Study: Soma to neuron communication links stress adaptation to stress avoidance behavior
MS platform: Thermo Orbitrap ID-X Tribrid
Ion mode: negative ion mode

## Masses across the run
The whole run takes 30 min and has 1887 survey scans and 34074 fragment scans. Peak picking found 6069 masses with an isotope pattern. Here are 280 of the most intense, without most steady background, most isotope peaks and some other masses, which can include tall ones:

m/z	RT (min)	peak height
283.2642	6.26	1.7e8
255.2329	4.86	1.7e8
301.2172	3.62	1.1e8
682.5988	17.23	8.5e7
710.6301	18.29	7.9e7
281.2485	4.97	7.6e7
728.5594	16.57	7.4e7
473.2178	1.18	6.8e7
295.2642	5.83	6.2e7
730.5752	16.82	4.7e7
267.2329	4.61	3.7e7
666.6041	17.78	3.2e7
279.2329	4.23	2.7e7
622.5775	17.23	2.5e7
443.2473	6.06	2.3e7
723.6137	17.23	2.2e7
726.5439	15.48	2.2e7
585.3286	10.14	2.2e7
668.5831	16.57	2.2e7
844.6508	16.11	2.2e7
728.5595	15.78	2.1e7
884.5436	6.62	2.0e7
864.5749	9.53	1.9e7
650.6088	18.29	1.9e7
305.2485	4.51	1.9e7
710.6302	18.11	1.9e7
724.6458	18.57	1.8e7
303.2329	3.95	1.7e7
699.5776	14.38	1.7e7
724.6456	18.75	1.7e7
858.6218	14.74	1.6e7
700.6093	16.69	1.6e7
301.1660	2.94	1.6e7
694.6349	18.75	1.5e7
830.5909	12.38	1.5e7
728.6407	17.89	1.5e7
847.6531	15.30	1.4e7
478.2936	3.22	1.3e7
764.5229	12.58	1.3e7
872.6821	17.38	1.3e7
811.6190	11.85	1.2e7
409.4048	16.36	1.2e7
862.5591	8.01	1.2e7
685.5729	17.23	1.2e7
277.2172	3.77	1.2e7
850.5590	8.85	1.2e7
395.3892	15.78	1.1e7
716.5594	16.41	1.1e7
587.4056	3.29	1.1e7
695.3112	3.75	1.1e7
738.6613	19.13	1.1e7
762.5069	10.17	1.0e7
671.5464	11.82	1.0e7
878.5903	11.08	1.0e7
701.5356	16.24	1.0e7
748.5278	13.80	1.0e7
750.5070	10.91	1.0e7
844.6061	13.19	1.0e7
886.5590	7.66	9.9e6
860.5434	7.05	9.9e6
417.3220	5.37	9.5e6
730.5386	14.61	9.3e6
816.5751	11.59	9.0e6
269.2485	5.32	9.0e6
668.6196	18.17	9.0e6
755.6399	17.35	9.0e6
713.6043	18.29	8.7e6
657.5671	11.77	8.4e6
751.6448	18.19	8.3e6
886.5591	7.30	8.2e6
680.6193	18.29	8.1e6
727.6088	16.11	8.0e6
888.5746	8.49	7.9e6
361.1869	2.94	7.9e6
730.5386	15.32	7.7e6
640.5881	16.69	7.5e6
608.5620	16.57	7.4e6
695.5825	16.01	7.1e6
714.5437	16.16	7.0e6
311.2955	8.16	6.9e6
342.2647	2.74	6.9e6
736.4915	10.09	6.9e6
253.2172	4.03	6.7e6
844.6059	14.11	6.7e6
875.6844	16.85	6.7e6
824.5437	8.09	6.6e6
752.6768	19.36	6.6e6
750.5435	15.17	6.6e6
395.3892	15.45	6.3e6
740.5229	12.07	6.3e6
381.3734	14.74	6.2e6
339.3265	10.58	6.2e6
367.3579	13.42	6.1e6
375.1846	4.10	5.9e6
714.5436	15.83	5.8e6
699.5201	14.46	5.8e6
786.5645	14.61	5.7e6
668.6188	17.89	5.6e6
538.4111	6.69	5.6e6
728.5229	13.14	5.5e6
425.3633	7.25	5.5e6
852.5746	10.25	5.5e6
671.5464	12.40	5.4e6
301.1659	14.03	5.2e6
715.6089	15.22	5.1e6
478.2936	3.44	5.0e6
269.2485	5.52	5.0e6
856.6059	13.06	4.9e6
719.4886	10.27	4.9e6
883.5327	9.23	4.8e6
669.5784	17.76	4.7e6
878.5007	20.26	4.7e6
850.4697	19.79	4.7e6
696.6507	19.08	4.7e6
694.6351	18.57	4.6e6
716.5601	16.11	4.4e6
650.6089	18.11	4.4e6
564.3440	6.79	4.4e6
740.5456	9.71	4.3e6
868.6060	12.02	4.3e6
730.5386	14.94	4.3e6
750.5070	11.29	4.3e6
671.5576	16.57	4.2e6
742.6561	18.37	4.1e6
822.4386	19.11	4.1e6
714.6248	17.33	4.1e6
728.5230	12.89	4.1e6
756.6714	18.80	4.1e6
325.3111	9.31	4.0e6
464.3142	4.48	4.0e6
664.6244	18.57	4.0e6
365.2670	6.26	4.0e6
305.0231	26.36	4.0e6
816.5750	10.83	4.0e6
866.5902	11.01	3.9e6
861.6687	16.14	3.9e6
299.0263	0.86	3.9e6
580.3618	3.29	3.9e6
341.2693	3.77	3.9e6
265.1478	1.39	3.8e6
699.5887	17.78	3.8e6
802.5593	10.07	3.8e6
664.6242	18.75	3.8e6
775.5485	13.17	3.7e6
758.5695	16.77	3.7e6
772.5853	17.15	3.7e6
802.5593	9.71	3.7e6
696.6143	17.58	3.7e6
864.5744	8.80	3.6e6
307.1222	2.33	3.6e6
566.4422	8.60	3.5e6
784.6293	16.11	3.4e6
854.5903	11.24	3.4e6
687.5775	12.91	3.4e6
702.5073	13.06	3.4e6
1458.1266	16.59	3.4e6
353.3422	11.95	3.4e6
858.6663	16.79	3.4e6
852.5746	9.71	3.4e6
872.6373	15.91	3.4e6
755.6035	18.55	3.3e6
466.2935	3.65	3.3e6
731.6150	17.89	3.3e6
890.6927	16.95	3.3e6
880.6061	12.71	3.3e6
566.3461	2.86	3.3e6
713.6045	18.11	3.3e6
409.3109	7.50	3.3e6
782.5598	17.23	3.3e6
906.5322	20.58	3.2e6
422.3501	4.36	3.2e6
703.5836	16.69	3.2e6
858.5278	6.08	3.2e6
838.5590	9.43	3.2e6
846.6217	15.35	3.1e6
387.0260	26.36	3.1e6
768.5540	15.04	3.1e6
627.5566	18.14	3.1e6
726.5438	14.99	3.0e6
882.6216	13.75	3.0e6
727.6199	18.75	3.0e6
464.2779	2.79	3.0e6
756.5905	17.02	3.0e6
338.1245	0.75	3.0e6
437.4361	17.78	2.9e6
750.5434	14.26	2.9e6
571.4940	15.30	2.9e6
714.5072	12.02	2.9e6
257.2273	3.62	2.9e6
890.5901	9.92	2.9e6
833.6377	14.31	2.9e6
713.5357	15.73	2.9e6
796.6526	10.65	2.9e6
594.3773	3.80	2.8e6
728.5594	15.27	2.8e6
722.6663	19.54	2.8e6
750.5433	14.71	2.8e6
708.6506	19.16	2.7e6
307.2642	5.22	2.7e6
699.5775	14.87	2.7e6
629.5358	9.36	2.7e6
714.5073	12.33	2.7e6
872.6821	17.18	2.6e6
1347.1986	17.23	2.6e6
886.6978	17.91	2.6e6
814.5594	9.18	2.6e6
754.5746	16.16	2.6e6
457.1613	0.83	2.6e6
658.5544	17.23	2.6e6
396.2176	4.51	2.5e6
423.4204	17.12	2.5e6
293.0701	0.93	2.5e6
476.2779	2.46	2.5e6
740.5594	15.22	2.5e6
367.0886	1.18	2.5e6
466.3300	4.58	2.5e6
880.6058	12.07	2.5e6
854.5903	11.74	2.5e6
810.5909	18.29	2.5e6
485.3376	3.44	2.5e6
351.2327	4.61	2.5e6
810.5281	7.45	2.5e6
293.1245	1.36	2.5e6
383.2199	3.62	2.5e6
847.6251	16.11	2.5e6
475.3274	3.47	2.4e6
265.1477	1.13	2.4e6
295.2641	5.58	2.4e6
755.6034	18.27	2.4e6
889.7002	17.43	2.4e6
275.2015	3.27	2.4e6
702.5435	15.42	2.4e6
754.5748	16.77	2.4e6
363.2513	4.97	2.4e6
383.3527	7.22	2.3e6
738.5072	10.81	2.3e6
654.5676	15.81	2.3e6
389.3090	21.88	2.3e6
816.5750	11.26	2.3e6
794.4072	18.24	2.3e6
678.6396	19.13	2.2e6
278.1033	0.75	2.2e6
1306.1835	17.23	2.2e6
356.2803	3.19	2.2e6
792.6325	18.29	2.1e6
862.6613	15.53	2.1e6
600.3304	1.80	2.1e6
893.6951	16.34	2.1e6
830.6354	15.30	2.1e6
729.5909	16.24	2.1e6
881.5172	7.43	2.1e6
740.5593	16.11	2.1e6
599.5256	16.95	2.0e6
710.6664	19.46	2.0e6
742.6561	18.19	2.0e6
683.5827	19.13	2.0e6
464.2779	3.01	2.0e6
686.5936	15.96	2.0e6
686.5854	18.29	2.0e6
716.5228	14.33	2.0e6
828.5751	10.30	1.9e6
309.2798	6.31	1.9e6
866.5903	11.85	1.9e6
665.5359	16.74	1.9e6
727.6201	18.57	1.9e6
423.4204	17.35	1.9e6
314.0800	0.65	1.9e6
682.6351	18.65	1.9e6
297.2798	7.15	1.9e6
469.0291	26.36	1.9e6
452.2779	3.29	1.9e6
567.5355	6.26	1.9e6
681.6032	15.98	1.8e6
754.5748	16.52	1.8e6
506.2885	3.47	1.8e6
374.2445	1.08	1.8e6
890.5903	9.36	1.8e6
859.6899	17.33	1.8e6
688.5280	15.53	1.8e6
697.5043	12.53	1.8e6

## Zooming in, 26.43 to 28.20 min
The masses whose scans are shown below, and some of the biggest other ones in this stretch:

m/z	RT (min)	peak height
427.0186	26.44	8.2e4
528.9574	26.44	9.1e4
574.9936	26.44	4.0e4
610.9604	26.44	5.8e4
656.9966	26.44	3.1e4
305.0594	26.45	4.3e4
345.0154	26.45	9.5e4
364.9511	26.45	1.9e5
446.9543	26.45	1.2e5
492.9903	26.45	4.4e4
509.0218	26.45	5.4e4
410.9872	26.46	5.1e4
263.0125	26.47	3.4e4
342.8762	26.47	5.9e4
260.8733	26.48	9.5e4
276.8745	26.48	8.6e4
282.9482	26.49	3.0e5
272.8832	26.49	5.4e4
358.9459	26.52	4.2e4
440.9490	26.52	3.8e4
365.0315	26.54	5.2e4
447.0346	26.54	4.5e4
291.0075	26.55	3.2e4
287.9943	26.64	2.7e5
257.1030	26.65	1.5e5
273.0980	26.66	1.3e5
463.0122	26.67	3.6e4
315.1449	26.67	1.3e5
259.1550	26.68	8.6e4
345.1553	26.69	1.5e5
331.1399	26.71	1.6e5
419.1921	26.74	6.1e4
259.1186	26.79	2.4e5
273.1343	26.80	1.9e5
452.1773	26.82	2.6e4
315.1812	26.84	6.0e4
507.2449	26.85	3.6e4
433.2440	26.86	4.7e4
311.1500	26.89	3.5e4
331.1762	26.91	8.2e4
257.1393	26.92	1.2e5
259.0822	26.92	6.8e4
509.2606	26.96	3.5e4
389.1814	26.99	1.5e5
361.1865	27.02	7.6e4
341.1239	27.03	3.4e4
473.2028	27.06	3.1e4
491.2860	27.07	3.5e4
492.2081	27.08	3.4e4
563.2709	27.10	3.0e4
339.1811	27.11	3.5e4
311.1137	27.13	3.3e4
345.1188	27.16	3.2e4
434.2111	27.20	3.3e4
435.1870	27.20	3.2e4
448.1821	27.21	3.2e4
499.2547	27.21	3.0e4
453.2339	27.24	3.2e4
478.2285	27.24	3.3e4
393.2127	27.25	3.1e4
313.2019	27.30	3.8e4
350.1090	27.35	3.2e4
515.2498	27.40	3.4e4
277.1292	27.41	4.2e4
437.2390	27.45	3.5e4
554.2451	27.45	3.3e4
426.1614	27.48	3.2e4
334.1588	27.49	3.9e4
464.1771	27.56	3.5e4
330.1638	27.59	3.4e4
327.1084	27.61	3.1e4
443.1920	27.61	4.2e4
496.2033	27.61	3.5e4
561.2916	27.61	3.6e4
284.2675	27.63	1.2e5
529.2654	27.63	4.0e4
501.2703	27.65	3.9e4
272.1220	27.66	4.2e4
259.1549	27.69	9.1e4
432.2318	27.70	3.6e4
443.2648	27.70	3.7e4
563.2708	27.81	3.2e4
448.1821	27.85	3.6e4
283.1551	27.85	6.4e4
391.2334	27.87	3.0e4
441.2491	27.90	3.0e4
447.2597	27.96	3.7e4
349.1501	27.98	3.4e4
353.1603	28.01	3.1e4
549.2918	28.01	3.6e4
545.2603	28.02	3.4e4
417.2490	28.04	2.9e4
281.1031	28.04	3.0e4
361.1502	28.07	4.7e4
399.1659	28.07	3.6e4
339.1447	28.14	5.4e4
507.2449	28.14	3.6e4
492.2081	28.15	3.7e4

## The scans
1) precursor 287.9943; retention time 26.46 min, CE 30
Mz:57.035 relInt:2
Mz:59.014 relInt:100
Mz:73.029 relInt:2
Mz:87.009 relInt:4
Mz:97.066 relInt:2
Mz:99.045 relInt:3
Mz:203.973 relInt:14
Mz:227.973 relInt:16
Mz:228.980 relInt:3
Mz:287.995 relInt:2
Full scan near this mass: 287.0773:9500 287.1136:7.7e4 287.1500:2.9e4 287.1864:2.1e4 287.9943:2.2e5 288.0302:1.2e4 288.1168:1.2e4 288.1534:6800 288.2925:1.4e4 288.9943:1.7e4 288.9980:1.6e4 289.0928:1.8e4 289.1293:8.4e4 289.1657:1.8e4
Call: Best ion formula, uncertain: C11H5F3NO3S-. May be an in-source fragment. Estimated probability 0.76.
Peaks: 59.014: C2H3O2-; 87.009: C3H3O3-; 287.995: C11H5F3NO3S- (precursor)

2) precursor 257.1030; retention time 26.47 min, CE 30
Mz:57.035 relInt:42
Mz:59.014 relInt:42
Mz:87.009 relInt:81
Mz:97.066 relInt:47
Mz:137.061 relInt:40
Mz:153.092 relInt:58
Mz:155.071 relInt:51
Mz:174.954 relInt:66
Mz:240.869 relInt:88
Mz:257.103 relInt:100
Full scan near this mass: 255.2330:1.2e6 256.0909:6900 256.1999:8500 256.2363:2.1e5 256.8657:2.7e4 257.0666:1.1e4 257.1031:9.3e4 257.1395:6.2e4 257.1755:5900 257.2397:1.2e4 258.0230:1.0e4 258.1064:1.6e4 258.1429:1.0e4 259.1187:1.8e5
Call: The ion is C12H17O6-. Estimated probability 1.00. The spectrum may be mixed.
Peaks: 57.035: C3H5O-; 59.014: C2H3O2- (loss of C10H14O4); 87.009: C3H3O3- (loss of C9H14O3); 97.066: C6H9O- (loss of C6H8O5); 137.061: C8H9O2- (loss of C4H8O4); 153.092: C9H13O2- (loss of C3H4O4); 155.071: C8H11O3- (loss of C4H6O3); 257.103: C12H17O6- (precursor)

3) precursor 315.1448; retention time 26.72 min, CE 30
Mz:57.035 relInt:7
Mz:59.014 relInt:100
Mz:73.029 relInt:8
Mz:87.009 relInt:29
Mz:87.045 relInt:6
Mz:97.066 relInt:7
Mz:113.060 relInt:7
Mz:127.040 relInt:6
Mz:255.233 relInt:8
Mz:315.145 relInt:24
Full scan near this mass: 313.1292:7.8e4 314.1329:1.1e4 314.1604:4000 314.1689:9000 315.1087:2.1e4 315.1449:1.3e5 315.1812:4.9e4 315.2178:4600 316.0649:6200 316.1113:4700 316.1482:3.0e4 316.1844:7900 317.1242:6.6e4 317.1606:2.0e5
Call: Best ion formula, uncertain: C15H23O7-. Estimated probability 0.69.
Peaks: 57.035: C3H5O-; 59.014: C2H3O2-; 73.029: C3H5O2-; 87.009: C3H3O3-; 87.045: C4H7O2-; 97.066: C6H9O-; 113.060: C6H9O2-; 127.040: C6H7O3- (loss of C9H16O4); 315.145: C15H23O7- (precursor)

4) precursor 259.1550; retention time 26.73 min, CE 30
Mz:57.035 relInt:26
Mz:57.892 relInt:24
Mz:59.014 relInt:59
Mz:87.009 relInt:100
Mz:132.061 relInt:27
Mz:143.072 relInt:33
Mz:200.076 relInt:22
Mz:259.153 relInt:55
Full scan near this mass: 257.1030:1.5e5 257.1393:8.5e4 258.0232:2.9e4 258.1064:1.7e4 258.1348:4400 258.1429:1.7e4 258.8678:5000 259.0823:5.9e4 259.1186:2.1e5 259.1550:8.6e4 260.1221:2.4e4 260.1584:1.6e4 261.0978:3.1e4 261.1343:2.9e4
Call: Formula candidates: C13H23O5- 0.73. The first would be C13H24O5 as [M-H]-. Assuming C13H23O5-: assigned product ions: 143.072 C7H11O3-, 87.009 C3H3O3-, 59.014 C2H3O2-, 57.035 C3H5O-. The spectrum may be mixed.

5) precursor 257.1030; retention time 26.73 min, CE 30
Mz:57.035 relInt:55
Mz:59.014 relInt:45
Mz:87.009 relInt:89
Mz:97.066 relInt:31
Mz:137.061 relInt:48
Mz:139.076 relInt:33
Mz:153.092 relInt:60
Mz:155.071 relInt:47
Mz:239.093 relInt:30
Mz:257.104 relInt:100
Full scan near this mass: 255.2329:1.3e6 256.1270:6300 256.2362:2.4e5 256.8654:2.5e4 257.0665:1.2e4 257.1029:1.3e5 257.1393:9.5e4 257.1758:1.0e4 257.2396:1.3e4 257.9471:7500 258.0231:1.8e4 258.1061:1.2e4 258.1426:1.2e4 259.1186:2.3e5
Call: The ion is C12H17O6-. Estimated probability 0.99.
Peaks: 57.035: C3H5O-; 59.014: C2H3O2- (loss of C10H14O4); 87.009: C3H3O3- (loss of C9H14O3); 97.066: C6H9O- (loss of C6H8O5); 137.061: C8H9O2- (loss of C4H8O4); 139.076: C8H11O2- (loss of C4H6O4); 153.092: C9H13O2- (loss of C3H4O4); 155.071: C8H11O3- (loss of C4H6O3); 239.093: C12H15O5- (loss of H2O); 257.104: C12H17O6- (precursor)

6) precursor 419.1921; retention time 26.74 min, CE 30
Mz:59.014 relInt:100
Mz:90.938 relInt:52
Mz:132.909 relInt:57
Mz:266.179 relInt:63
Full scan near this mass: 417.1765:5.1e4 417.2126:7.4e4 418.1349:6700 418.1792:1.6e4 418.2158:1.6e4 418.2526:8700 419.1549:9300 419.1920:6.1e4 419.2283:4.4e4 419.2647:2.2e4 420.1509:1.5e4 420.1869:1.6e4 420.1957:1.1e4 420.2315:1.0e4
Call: Best ion formula, uncertain: C19H31O10-. This scan alone may not settle the call. Some main peaks are unassigned, so the spectrum may be mixed. The spectrum may be mixed.

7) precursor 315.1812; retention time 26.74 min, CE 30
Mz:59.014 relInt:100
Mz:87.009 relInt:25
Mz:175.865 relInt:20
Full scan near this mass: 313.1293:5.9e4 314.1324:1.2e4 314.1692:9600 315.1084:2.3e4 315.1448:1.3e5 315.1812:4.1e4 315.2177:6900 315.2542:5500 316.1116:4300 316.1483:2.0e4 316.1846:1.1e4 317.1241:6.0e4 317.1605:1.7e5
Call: The ion is C16H27O6-. Estimated probability 0.91.
Peaks: 59.014: C2H3O2-; 87.009: C3H3O3-

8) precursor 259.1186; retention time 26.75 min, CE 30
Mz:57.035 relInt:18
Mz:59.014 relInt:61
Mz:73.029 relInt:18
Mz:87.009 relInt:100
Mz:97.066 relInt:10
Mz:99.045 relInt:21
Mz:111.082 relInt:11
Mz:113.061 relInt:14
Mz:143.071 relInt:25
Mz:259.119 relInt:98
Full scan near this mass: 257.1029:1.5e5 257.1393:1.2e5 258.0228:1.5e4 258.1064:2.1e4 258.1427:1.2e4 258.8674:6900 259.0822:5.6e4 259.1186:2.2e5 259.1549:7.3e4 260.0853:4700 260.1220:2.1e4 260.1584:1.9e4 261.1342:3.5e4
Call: The ion is C12H19O6-. Estimated probability 1.00.
Peaks: 57.035: C3H5O-; 59.014: C2H3O2-; 73.029: C3H5O2- (loss of C9H14O4); 87.009: C3H3O3- (loss of C9H16O3); 97.066: C6H9O- (loss of C6H10O5); 99.045: C5H7O2- (loss of C7H12O4); 111.082: C7H11O- (loss of C5H8O5); 113.061: C6H9O2- (loss of C6H10O4); 143.071: C7H11O3- (loss of C5H8O3); 259.119: C12H19O6- (precursor)

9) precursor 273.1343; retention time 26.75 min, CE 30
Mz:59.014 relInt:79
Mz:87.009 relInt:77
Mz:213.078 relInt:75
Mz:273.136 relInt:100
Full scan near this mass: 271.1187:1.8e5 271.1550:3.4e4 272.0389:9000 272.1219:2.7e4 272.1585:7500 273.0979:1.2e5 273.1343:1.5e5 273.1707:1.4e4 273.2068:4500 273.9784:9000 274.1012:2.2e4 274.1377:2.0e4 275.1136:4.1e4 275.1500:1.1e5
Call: The ion is C13H21O6-. Estimated probability 0.99.
Peaks: 59.014: C2H3O2-; 87.009: C3H3O3- (loss of C10H18O3); 213.078: C10H13O5- (loss of C3H8O); 273.136: C13H21O6- (precursor)

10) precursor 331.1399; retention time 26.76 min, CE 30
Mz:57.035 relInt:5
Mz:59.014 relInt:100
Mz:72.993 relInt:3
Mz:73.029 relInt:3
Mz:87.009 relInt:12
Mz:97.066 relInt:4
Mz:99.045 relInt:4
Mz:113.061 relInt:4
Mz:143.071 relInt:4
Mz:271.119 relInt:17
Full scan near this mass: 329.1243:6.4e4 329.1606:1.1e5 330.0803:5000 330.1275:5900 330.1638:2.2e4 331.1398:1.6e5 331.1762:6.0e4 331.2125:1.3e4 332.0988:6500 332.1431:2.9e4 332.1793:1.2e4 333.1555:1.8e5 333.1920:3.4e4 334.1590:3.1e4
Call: The ion is C15H23O8-. Estimated probability 1.00.
Peaks: 57.035: C3H5O-; 59.014: C2H3O2-; 87.009: C3H3O3-; 113.061: C6H9O2-; 143.071: C7H11O3- (loss of C8H12O5); 271.119: C13H19O6- (loss of C2H4O2)

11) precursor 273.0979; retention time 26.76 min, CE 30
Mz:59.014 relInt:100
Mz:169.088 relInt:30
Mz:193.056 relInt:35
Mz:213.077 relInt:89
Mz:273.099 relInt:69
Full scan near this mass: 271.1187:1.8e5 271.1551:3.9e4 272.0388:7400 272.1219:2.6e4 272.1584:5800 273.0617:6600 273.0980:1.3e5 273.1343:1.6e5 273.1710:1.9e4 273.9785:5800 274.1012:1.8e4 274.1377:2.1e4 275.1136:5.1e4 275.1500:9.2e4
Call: The ion is C12H17O7-. Estimated probability 0.91.
Peaks: 59.014: C2H3O2-; 169.088: C9H13O3- (loss of C3H4O4); 213.077: C10H13O5- (loss of C2H4O2); 273.099: C12H17O7- (precursor)

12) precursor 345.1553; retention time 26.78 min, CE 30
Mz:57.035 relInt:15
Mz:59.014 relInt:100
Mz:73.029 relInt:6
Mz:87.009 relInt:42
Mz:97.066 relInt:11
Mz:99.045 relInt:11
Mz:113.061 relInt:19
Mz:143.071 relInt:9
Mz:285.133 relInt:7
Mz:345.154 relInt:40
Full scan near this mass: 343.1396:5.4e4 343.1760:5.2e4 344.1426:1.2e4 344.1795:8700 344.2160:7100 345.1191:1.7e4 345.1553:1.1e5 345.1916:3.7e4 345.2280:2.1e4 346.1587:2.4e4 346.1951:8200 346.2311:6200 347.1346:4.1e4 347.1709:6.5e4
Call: The ion is C16H25O8-. Estimated probability 0.99.
Peaks: 57.035: C3H5O-; 59.014: C2H3O2-; 73.029: C3H5O2-; 87.009: C3H3O3-; 97.066: C6H9O-; 99.045: C5H7O2-; 113.061: C6H9O2-; 143.071: C7H11O3-; 345.154: C16H25O8- (precursor)

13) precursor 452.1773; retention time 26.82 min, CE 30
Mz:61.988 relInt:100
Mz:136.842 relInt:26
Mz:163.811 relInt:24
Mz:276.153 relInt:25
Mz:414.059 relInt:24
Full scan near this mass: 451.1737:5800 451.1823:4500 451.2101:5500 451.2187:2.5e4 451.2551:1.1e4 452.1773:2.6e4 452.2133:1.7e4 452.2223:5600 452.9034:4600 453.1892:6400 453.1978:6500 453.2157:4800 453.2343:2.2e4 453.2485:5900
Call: Formula candidates: C22H31ClN3O3S- 0.16. The spectrum may be mixed.

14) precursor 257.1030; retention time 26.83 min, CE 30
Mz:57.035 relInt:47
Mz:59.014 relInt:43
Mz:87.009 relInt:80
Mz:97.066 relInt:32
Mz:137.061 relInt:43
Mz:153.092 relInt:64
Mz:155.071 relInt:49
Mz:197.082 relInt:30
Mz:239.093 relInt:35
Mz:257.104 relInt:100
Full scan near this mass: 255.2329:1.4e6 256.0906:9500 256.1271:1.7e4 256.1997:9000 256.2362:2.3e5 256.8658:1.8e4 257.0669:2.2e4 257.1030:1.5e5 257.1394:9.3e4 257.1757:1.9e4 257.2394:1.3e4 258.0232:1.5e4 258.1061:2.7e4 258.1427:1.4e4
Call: The ion is C12H17O6-. Estimated probability 1.00.
Peaks: 57.035: C3H5O-; 59.014: C2H3O2- (loss of C10H14O4); 87.009: C3H3O3- (loss of C9H14O3); 97.066: C6H9O- (loss of C6H8O5); 137.061: C8H9O2- (loss of C4H8O4); 153.092: C9H13O2- (loss of C3H4O4); 155.071: C8H11O3- (loss of C4H6O3); 197.082: C10H13O4- (loss of C2H4O2); 239.093: C12H15O5- (loss of H2O); 257.104: C12H17O6- (precursor)

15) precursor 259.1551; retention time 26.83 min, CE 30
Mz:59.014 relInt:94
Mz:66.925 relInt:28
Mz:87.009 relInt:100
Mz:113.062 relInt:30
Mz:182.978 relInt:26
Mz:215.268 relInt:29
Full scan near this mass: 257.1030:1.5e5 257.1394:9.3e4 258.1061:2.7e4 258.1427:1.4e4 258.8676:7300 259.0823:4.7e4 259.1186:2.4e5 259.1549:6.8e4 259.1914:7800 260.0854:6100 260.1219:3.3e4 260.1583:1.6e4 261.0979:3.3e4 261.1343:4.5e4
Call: The ion is C13H23O5-. Estimated probability 0.99.
Peaks: 59.014: C2H3O2-; 87.009: C3H3O3- (loss of C10H20O2); 113.062: C6H9O2- (loss of C7H14O3)

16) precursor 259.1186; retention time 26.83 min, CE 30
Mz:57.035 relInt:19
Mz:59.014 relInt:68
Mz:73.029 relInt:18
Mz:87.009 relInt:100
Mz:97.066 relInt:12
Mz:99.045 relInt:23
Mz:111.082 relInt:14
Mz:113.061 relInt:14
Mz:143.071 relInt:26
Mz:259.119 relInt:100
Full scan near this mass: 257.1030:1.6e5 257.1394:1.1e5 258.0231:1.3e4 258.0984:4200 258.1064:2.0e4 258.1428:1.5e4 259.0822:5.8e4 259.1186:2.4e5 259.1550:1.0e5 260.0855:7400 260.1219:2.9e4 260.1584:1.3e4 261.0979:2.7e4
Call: The ion is C12H19O6-. Estimated probability 1.00.
Peaks: 57.035: C3H5O-; 59.014: C2H3O2-; 73.029: C3H5O2- (loss of C9H14O4); 87.009: C3H3O3- (loss of C9H16O3); 97.066: C6H9O- (loss of C6H10O5); 99.045: C5H7O2- (loss of C7H12O4); 111.082: C7H11O- (loss of C5H8O5); 113.061: C6H9O2- (loss of C6H10O4); 143.071: C7H11O3- (loss of C5H8O3); 259.119: C12H19O6- (precursor)

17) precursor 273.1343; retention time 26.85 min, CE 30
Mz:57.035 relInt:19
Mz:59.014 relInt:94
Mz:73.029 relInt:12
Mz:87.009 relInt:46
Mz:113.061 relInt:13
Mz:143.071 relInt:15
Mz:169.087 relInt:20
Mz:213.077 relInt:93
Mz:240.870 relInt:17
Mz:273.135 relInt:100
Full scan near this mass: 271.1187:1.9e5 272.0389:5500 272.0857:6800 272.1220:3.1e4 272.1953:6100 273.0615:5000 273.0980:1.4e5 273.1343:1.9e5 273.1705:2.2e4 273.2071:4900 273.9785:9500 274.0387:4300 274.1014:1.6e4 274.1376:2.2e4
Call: The ion is C13H21O6-. Estimated probability 1.00.
Peaks: 57.035: C3H5O-; 59.014: C2H3O2-; 73.029: C3H5O2-; 87.009: C3H3O3- (loss of C10H18O3); 113.061: C6H9O2- (loss of C7H12O4); 143.071: C7H11O3- (loss of C6H10O3); 169.087: C9H13O3- (loss of C4H8O3); 213.077: C10H13O5- (loss of C3H8O); 273.135: C13H21O6- (precursor)

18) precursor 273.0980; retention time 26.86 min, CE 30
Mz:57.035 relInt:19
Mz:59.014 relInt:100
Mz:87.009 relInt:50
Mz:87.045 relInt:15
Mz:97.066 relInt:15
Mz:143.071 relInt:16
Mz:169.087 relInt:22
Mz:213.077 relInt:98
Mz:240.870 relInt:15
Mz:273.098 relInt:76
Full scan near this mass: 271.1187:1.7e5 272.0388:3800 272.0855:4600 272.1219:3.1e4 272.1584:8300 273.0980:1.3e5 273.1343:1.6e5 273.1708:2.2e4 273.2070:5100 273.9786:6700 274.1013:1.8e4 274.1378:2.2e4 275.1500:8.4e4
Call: The ion is C12H17O7-. Estimated probability 0.99.
Peaks: 57.035: C3H5O-; 59.014: C2H3O2-; 87.009: C3H3O3- (loss of C9H14O4); 87.045: C4H7O2- (loss of C8H10O5); 97.066: C6H9O- (loss of C6H8O6); 143.071: C7H11O3- (loss of C5H6O4); 169.087: C9H13O3- (loss of C3H4O4); 213.077: C10H13O5- (loss of C2H4O2); 273.098: C12H17O7- (precursor)

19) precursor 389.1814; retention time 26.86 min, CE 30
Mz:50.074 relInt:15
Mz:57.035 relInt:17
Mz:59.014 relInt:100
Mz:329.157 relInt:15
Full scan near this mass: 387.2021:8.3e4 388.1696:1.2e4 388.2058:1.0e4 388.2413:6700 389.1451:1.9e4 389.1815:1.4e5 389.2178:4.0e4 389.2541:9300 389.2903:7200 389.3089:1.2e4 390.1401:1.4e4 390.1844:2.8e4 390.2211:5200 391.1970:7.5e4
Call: The ion is C18H29O9-. Estimated probability 0.96.
Peaks: 57.035: C3H5O-; 59.014: C2H3O2-

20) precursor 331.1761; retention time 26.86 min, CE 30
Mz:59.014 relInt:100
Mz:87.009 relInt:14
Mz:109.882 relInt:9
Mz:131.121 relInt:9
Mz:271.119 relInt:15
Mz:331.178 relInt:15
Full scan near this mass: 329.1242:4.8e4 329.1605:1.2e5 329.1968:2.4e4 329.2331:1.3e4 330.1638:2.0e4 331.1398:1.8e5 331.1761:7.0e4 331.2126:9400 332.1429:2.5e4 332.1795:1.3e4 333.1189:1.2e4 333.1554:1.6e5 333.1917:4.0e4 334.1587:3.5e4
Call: The ion is C16H27O7-. Estimated probability 0.98.
Peaks: 59.014: C2H3O2-; 87.009: C3H3O3-; 271.119: C13H19O6- (loss of C3H8O); 331.178: C16H27O7- (precursor)

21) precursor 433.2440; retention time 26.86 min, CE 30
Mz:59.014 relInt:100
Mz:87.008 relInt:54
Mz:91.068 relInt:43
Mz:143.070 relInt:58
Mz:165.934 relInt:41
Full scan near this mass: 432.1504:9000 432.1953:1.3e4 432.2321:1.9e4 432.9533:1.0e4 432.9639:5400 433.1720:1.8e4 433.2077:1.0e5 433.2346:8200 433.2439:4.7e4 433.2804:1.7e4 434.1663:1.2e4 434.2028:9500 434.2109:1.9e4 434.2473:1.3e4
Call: The ion is C21H37O9-. This ion alone may not settle the call. Estimated probability 0.91.
Peaks: 59.014: C2H3O2-; 87.008: C3H3O3-

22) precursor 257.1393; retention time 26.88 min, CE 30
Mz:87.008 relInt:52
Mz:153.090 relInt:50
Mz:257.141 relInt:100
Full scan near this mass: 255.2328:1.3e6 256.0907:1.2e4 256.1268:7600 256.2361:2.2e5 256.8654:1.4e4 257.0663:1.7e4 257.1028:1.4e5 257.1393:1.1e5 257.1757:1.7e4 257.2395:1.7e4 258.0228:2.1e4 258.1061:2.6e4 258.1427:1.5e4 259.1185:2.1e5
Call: The ion is C13H21O5-. Estimated probability 0.95.
Peaks: 87.008: C3H3O3- (loss of C10H18O2); 257.141: C13H21O5- (precursor)

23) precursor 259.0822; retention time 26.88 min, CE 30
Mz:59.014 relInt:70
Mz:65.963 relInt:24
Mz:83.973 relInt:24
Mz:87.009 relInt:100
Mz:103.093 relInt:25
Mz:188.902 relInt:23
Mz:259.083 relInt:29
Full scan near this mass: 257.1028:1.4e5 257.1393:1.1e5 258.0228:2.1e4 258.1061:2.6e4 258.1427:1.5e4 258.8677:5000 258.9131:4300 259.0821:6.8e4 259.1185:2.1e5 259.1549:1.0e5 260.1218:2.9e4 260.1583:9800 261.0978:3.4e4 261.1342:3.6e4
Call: Best ion formula, uncertain: C11H15O7-. Estimated probability 0.59. The spectrum may be mixed.
Peaks: 59.014: C2H3O2-; 87.009: C3H3O3- (loss of C8H12O4); 259.083: C11H15O7- (precursor)
Structure candidates for C11H16O7 [M-H]-, most likely first: 0.10 CC(=O)OC1C(C)OC(O)(C(C)=O)C1(O)C(C)=O; 0.05 CC(=O)C1(O)OC(C)C(O)(C(C)=O)C1(O)C(C)=O; 0.85 none of these

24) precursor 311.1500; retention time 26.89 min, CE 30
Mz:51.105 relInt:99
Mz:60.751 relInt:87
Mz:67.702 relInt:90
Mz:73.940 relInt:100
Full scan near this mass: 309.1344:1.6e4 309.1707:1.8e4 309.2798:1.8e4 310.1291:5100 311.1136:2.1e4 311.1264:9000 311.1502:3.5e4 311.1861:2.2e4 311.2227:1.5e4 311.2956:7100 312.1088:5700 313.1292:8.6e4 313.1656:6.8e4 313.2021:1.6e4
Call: Best ion formula, uncertain: C16H23O6-. This ion alone may not settle the call. Some main peaks are unassigned, so the spectrum may be mixed. The spectrum may be mixed.

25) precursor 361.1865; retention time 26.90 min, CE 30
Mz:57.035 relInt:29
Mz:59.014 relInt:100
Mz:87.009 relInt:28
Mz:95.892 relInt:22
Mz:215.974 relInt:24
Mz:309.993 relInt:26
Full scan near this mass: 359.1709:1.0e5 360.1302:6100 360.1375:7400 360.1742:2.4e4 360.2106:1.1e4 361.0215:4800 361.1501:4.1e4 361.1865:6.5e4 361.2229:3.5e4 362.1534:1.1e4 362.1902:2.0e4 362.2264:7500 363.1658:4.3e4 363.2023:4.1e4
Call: The ion is C17H29O8-. Estimated probability 0.99.
Peaks: 57.035: C3H5O-; 59.014: C2H3O2-; 87.009: C3H3O3-

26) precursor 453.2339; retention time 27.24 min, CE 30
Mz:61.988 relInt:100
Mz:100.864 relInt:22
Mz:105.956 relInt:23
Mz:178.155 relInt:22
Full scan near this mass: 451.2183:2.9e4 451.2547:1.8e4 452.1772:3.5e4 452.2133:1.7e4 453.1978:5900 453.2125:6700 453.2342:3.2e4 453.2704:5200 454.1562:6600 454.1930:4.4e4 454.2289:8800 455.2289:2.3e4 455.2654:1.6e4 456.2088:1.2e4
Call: Best ion formula, uncertain: C20H37O11-. This ion alone may not settle the call. Some main peaks are unassigned, so the spectrum may be mixed.

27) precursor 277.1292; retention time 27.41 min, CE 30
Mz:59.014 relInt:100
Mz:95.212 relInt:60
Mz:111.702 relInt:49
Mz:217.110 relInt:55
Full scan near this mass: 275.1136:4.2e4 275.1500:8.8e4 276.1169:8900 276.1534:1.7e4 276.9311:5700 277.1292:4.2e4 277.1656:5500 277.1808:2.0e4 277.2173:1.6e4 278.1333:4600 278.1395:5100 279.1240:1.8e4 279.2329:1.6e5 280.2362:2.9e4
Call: The ion is C12H21O7-. Some main peaks are unassigned, so the spectrum may be mixed. The spectrum may be mixed.

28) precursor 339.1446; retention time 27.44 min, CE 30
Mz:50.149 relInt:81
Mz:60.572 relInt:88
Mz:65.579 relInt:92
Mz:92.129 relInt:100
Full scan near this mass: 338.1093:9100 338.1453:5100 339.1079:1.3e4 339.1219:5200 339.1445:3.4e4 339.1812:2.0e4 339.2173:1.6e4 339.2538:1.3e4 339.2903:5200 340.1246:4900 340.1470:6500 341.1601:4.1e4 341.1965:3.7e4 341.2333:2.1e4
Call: Best ion formula, uncertain: C17H23O7-. This ion alone may not settle the call. Some main peaks are unassigned, so the spectrum may be mixed. The spectrum may be mixed.

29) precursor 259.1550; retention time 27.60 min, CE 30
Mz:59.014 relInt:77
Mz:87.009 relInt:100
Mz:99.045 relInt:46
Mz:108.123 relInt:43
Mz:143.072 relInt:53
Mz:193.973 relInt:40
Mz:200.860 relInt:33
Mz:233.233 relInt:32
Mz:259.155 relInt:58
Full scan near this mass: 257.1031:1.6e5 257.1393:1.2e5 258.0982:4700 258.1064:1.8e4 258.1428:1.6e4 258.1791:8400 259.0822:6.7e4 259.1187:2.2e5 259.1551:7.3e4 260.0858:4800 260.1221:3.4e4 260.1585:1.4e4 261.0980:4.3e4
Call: The ion is C13H23O5-. This scan alone may not settle the call. Estimated probability 0.96. The spectrum may be mixed.
Peaks: 59.014: C2H3O2-; 87.009: C3H3O3- (loss of C10H20O2); 99.045: C5H7O2- (loss of C8H16O3); 259.155: C13H23O5- (precursor)

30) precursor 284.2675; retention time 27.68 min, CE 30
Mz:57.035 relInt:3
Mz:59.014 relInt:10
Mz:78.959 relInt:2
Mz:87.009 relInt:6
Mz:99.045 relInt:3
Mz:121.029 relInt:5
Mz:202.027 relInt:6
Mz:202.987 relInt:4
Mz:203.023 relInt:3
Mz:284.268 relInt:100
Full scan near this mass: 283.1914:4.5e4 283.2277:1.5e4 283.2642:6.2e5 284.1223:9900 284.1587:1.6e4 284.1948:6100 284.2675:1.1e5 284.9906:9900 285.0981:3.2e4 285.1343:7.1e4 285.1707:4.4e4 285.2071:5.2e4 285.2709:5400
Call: Unassigned.

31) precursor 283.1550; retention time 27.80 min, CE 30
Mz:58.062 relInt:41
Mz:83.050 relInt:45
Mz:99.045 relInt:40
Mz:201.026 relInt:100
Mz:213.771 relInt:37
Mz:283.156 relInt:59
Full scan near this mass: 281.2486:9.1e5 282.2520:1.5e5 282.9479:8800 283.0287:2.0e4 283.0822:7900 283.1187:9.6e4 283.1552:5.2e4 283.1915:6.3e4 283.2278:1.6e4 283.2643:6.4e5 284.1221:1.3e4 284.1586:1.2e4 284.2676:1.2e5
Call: Best ion formula, uncertain: C15H23O5-. This scan alone may not settle the call. The spectrum may be mixed.

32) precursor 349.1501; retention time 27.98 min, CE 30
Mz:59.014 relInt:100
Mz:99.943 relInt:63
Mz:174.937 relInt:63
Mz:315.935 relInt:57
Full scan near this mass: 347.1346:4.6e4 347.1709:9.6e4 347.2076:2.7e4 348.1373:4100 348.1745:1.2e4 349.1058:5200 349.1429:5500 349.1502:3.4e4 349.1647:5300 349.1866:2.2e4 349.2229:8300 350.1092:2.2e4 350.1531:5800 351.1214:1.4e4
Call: Best ion formula, uncertain: C15H25O9-. Some main peaks are unassigned, so the spectrum may be mixed. The spectrum may be mixed.

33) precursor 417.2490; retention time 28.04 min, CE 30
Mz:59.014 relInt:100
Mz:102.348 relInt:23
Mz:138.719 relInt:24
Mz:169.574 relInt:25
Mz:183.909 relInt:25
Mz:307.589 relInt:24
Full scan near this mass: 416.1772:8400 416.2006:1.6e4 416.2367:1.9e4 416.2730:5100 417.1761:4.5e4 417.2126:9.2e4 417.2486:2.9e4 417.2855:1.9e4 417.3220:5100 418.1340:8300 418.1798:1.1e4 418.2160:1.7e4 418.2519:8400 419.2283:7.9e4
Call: Best ion formula, uncertain: C21H37O8-. This scan alone may not settle the call. Some main peaks are unassigned, so the spectrum may be mixed. The spectrum may be mixed.

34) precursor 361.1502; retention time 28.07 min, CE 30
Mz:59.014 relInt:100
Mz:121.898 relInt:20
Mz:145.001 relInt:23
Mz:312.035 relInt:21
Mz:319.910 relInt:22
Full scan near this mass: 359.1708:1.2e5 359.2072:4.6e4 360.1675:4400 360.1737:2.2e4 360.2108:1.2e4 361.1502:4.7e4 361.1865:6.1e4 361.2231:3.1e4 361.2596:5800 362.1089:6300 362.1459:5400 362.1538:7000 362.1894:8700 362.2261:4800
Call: Best ion formula, uncertain: C16H25O9-. Estimated probability 0.57. The spectrum may be mixed.
Peaks: 59.014: C2H3O2-

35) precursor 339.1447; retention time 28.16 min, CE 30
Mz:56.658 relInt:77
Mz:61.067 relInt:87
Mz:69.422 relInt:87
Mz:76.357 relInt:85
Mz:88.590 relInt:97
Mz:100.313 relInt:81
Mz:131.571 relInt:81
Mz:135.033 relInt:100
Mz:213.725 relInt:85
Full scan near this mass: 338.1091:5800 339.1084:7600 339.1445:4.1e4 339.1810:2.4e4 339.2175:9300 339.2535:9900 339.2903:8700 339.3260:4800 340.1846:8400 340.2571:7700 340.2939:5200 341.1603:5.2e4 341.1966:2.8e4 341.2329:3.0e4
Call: Best ion formula, uncertain: C17H23O7-. This ion alone may not settle the call. Some main peaks are unassigned, so the spectrum may be mixed. The spectrum may be mixed.

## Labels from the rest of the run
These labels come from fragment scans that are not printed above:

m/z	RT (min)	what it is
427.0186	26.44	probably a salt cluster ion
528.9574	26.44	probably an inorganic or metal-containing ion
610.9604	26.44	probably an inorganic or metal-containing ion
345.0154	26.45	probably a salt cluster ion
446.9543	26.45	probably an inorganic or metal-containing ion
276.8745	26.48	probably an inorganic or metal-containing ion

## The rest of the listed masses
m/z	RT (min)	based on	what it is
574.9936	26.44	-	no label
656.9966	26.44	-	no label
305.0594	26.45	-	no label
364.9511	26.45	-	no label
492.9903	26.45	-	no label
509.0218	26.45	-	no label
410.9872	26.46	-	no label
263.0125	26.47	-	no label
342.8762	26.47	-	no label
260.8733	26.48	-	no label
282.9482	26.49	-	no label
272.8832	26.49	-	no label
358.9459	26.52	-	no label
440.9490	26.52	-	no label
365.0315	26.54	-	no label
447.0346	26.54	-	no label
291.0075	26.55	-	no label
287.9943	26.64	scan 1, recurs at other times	tentatively C11H5F3NO3S- (perhaps background, or a peak's tail)
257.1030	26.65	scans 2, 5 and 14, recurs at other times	C12H17O6- (the spectrum may be mixed) (perhaps background, or a peak's tail)
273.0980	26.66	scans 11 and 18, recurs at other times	C12H17O7- (perhaps background, or a peak's tail)
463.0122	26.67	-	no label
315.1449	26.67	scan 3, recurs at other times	tentatively C15H23O7- (perhaps background, or a peak's tail)
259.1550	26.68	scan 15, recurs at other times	C13H23O5- (perhaps background, or a peak's tail)
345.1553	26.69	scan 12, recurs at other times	C16H25O8- (perhaps background, or a peak's tail)
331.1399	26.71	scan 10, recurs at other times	C15H23O8- (perhaps background, or a peak's tail)
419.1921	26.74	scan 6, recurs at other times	tentatively C19H31O10- (the spectrum may be mixed) (perhaps background, or a peak's tail)
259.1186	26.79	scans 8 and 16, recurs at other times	C12H19O6- (perhaps background, or a peak's tail)
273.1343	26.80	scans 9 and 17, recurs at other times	C13H21O6- (perhaps background, or a peak's tail)
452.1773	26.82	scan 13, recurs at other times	no label (perhaps background, or a peak's tail)
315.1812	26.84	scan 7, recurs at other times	C16H27O6- (perhaps background, or a peak's tail)
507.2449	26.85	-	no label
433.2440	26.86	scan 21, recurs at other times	probably C21H37O9- (perhaps background, or a peak's tail)
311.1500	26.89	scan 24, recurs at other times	tentatively C16H23O6- (the spectrum may be mixed) (perhaps background, or a peak's tail)
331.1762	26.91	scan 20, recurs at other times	C16H27O7- (perhaps background, or a peak's tail)
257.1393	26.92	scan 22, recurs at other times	C13H21O5- (perhaps background, or a peak's tail)
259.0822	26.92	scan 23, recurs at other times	tentatively C11H15O7- (the spectrum may be mixed) (perhaps background, or a peak's tail)
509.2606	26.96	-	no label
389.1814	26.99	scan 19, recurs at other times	C18H29O9- (perhaps background, or a peak's tail)
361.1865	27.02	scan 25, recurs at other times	C17H29O8- (perhaps background, or a peak's tail)
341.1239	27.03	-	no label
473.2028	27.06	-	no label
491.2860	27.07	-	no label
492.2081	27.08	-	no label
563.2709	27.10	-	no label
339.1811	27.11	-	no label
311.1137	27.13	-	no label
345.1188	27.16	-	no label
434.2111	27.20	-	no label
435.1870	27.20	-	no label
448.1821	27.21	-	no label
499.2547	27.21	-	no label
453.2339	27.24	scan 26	tentatively C20H37O11- (the spectrum may be mixed)
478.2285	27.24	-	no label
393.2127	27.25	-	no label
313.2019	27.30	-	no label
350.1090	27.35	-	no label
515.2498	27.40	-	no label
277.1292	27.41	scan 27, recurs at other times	probably C12H21O7- (the spectrum may be mixed) (perhaps background, or a peak's tail)
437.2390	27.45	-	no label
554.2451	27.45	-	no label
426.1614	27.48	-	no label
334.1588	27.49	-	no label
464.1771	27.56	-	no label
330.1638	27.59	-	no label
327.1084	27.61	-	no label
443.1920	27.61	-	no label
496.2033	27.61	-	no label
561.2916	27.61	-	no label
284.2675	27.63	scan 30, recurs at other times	no label (perhaps background, or a peak's tail)
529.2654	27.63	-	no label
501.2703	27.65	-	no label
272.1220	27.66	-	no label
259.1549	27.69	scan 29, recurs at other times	probably C13H23O5- (the spectrum may be mixed) (perhaps background, or a peak's tail)
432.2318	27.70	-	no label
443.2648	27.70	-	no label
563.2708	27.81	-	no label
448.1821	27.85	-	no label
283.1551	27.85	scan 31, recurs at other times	tentatively C15H23O5- (the spectrum may be mixed) (perhaps background, or a peak's tail)
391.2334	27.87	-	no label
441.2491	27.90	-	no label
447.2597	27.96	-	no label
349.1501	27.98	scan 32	tentatively C15H25O9- (the spectrum may be mixed)
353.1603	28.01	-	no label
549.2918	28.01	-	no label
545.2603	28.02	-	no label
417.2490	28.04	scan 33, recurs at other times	tentatively C21H37O8- (the spectrum may be mixed) (perhaps background, or a peak's tail)
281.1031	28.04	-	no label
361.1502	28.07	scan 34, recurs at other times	tentatively C16H25O9- (the spectrum may be mixed) (perhaps background, or a peak's tail)
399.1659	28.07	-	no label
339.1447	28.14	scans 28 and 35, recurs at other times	tentatively C17H23O7- (the spectrum may be mixed) (perhaps background, or a peak's tail)
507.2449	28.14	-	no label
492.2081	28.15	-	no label